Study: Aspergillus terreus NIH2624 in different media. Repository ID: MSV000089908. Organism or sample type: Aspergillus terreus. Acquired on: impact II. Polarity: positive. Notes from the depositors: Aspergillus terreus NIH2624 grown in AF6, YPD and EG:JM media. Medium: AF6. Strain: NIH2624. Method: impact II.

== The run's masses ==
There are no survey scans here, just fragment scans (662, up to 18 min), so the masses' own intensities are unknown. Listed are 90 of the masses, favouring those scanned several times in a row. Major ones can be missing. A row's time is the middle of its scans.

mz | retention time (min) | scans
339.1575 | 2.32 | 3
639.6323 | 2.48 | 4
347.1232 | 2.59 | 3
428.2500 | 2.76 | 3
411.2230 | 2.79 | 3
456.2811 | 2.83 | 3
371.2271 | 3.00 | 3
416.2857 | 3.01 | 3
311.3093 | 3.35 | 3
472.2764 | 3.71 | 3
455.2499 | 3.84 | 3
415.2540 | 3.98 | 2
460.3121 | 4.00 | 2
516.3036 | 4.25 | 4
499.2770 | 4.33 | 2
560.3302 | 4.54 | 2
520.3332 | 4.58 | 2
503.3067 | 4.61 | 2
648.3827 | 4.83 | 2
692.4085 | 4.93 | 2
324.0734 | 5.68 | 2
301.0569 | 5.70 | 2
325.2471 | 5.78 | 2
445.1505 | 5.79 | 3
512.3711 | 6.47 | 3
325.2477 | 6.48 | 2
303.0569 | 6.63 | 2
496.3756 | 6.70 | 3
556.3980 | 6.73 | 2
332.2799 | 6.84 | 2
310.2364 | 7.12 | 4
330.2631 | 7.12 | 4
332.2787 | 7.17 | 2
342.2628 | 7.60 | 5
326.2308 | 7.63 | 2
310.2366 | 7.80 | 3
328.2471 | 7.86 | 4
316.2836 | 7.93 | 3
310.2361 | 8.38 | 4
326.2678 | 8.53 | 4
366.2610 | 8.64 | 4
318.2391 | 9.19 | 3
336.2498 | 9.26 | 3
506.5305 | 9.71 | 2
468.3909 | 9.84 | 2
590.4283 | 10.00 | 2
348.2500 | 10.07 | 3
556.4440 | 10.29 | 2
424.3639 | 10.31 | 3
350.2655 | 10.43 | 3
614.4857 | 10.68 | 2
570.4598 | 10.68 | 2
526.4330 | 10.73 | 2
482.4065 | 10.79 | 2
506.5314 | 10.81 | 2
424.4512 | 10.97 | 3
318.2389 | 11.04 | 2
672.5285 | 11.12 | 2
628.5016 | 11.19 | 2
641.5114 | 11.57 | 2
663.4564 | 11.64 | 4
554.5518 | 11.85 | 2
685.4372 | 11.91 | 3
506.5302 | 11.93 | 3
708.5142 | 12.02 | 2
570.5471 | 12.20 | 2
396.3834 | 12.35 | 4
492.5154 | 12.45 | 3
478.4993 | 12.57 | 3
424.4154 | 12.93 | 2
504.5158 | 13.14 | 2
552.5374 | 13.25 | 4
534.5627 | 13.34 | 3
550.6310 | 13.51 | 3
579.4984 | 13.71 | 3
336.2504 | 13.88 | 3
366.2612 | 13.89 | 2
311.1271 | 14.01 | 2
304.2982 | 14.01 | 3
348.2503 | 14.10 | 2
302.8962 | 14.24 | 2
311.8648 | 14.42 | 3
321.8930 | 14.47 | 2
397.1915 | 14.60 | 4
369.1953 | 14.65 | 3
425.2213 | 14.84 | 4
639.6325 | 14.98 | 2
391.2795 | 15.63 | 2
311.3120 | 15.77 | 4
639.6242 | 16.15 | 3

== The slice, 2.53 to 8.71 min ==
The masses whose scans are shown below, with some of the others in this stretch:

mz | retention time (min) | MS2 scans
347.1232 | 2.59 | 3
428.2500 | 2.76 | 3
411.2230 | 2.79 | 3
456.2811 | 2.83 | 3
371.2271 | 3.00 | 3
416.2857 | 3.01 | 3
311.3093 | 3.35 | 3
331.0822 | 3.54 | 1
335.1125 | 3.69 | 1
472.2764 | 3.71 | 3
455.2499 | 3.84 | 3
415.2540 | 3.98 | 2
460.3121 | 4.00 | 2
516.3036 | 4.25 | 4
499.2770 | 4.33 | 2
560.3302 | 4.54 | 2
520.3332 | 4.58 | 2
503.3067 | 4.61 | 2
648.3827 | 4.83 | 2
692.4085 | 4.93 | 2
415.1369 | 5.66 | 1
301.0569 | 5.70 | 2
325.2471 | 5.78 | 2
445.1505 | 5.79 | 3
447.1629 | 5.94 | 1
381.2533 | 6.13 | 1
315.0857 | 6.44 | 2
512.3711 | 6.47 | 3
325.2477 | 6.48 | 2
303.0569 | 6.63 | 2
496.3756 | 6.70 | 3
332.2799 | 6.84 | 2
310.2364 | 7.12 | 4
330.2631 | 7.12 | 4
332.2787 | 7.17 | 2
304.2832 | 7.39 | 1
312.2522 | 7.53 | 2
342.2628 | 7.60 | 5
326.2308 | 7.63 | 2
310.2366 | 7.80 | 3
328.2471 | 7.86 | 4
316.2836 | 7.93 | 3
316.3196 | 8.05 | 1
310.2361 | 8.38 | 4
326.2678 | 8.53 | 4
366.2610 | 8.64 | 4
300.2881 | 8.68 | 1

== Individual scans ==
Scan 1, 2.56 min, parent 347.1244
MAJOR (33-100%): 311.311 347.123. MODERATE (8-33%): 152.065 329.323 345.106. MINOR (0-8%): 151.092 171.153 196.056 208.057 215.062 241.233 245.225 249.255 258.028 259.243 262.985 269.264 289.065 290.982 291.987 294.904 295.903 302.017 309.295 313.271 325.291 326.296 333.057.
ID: Ion formula probably C17H19N2O6+. A better scan would help confirm this.

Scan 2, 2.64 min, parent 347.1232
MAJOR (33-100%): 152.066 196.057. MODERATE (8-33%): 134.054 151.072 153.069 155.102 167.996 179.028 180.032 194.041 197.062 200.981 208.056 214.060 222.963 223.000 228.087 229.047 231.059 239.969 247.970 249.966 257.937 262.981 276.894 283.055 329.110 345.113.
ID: Composition C17H19N2O6+; not identified further. A better scan would help confirm this. Much of the strong signal is not assigned to this ion.

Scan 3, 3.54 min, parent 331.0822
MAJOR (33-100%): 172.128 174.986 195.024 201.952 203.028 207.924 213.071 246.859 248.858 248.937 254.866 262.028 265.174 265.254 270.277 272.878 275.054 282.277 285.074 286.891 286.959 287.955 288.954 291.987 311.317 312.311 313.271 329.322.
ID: Ion formula probably C17H15O7+. Much of the strong signal is not assigned to this ion.

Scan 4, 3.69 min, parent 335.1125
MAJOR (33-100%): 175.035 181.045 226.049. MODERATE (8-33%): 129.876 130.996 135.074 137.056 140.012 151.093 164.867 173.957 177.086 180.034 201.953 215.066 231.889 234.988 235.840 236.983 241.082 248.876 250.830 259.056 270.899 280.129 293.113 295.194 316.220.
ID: Ion formula probably C17H19O7+. Much of the strong signal is not assigned to this ion.

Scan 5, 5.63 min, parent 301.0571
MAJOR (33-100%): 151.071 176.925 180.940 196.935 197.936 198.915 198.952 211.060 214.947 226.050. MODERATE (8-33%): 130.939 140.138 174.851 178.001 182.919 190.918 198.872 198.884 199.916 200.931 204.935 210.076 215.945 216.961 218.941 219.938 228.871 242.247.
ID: Reads as inorganic or metal-containing ion.

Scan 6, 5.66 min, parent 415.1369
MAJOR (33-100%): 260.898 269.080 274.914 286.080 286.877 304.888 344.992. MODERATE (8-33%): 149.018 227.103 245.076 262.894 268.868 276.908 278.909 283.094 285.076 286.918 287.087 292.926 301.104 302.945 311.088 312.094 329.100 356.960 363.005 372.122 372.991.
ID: Ion formula probably C20H24NaO8+. Much of the strong signal is not assigned to this ion.

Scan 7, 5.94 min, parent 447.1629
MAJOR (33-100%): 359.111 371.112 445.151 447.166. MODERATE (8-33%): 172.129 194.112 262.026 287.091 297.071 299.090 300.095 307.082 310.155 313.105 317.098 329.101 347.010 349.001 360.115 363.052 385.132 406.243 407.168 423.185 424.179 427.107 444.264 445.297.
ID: Ion formula probably C21H28NaO9+.

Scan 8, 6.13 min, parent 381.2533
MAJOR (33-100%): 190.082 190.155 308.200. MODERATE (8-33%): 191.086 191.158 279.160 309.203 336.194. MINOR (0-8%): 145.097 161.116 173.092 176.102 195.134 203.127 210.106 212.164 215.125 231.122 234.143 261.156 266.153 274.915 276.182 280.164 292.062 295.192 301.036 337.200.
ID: Composition C24H33N2O2+; not identified further. Much of the strong signal is not assigned to this ion.

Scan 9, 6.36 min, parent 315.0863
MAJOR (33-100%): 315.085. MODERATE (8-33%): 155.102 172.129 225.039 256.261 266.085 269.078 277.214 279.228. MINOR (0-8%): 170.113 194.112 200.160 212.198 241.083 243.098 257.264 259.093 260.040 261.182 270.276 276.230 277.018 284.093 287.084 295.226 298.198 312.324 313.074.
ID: Composition C17H15O6+; not identified further. A better scan would help confirm this.

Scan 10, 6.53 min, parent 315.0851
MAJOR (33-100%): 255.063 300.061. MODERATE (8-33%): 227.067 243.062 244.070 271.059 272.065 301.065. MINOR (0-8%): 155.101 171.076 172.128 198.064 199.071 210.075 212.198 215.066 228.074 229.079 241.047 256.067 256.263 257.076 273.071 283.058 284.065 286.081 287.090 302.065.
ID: C17H15O6+; most likely C17H14O6 as [M+H]+. No structure assigned.

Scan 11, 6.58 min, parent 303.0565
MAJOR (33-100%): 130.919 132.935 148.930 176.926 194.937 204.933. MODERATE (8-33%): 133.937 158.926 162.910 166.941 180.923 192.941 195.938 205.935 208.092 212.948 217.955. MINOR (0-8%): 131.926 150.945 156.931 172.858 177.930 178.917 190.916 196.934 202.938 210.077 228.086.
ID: Reads as inorganic or metal-containing ion.

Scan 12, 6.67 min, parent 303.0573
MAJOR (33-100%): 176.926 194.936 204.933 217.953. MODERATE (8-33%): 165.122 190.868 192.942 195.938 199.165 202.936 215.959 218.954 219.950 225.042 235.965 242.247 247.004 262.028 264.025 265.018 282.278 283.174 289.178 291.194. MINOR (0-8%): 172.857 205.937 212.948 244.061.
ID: Reads as inorganic or metal-containing ion.

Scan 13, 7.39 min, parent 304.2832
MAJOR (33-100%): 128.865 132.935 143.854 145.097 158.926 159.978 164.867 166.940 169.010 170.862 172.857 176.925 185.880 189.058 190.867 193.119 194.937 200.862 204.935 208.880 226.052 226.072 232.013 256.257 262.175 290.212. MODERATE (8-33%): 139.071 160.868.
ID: Composition C17H38NO3+; not identified further. A better scan would help confirm this. Much of the strong signal is not assigned to this ion.

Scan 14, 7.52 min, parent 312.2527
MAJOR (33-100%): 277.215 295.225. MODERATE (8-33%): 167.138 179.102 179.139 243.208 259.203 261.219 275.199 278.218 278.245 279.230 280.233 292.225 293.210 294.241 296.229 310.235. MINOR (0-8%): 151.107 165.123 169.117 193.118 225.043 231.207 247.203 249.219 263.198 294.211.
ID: Ion formula probably C18H34NO3+.

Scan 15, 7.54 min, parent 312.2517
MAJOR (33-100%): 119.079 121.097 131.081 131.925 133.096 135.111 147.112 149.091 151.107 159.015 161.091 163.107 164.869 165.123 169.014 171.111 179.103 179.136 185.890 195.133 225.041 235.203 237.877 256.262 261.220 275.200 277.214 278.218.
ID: Ion formula probably C18H34NO3+. A better scan would help confirm this. Much of the strong signal is not assigned to this ion.

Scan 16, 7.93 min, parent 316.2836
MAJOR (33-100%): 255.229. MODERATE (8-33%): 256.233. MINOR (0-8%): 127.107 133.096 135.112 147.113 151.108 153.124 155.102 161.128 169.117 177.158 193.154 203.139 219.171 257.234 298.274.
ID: Ion formula probably C18H38NO3+.

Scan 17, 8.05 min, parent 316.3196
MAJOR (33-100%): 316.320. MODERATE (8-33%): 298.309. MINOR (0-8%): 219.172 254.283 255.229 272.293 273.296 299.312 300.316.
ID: Ion formula probably C19H42NO2+.

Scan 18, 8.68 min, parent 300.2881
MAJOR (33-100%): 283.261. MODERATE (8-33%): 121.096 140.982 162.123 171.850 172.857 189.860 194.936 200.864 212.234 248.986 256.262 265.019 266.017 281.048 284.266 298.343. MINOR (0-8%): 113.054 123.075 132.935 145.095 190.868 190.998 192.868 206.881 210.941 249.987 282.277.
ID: Ion formula probably C18H38NO2+. Much of the strong signal is not assigned to this ion.

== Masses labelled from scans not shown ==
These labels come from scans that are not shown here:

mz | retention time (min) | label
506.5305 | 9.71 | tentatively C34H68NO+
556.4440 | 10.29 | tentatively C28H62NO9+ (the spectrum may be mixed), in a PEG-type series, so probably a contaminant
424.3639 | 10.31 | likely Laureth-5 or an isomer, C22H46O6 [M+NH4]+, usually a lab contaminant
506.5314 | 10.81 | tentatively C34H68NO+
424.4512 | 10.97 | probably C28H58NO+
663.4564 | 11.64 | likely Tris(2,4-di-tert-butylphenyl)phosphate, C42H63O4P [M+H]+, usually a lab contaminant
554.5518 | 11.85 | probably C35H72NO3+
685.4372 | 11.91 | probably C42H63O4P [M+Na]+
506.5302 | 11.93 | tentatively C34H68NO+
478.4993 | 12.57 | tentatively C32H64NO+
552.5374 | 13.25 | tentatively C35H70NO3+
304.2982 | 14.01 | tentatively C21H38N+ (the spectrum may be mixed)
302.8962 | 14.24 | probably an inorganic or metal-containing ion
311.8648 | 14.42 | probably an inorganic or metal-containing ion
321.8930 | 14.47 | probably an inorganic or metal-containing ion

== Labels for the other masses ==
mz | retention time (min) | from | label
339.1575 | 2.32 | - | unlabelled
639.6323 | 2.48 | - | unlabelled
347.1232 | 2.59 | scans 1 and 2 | tentatively C17H19N2O6+
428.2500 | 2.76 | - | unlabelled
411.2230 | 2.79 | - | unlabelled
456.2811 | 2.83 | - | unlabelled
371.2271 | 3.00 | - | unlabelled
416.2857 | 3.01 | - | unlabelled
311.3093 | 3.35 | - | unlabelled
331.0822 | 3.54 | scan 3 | tentatively C17H15O7+ (the spectrum may be mixed)
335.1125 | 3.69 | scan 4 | tentatively C17H19O7+ (the spectrum may be mixed)
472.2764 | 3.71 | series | likely an ethoxylated polymer, one of a series with steps of C2H4O
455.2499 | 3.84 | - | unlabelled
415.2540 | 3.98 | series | likely an ethoxylated polymer, one of a series with steps of C2H4O
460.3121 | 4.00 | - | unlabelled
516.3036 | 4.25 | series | likely an ethoxylated polymer, one of a series with steps of C2H4O
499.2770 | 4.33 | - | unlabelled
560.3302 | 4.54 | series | likely an ethoxylated polymer, one of a series with steps of C2H4O
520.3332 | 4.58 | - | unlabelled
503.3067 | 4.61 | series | likely an ethoxylated polymer, one of a series with steps of C2H4O
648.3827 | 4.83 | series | likely an ethoxylated polymer, one of a series with steps of C2H4O
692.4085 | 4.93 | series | likely an ethoxylated polymer, one of a series with steps of C2H4O
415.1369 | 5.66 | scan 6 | tentatively C20H24NaO8+ (the spectrum may be mixed)
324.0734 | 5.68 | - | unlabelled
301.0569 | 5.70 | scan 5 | probably an inorganic or metal-containing ion
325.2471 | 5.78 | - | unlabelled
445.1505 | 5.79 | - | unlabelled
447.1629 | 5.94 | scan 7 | tentatively C21H28NaO9+
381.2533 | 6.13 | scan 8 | probably C24H33N2O2+ (the spectrum may be mixed)
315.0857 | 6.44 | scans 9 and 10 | probably C17H14O6 [M+H]+
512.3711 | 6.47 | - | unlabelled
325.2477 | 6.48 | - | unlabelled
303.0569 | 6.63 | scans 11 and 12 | probably an inorganic or metal-containing ion
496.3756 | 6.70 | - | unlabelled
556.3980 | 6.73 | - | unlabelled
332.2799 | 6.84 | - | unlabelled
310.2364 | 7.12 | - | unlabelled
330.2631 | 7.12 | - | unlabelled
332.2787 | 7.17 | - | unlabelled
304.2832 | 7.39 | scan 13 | probably C17H38NO3+ (the spectrum may be mixed)
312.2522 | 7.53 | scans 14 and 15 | tentatively C18H34NO3+
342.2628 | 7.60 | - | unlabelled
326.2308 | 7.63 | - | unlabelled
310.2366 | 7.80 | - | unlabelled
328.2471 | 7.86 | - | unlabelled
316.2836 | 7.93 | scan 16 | tentatively C18H38NO3+
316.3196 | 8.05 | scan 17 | tentatively C19H42NO2+
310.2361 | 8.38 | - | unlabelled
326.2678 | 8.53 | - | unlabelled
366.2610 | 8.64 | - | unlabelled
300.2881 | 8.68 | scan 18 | tentatively C18H38NO2+ (the spectrum may be mixed)
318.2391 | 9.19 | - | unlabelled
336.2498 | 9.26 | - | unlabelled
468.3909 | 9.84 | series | likely an ethoxylated polymer, one of a series with steps of C2H4O
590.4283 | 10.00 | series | likely an ethoxylated polymer, one of a series with steps of C2H4O
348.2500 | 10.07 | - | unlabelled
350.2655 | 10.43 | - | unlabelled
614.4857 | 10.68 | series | likely an ethoxylated polymer, one of a series with steps of C2H4O
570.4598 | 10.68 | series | likely an ethoxylated polymer, one of a series with steps of C2H4O
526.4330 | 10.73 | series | likely an ethoxylated polymer, one of a series with steps of C2H4O
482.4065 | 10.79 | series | likely an ethoxylated polymer, one of a series with steps of C2H4O
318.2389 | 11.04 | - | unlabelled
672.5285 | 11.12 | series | likely an ethoxylated polymer, one of a series with steps of C2H4O
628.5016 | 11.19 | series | likely an ethoxylated polymer, one of a series with steps of C2H4O
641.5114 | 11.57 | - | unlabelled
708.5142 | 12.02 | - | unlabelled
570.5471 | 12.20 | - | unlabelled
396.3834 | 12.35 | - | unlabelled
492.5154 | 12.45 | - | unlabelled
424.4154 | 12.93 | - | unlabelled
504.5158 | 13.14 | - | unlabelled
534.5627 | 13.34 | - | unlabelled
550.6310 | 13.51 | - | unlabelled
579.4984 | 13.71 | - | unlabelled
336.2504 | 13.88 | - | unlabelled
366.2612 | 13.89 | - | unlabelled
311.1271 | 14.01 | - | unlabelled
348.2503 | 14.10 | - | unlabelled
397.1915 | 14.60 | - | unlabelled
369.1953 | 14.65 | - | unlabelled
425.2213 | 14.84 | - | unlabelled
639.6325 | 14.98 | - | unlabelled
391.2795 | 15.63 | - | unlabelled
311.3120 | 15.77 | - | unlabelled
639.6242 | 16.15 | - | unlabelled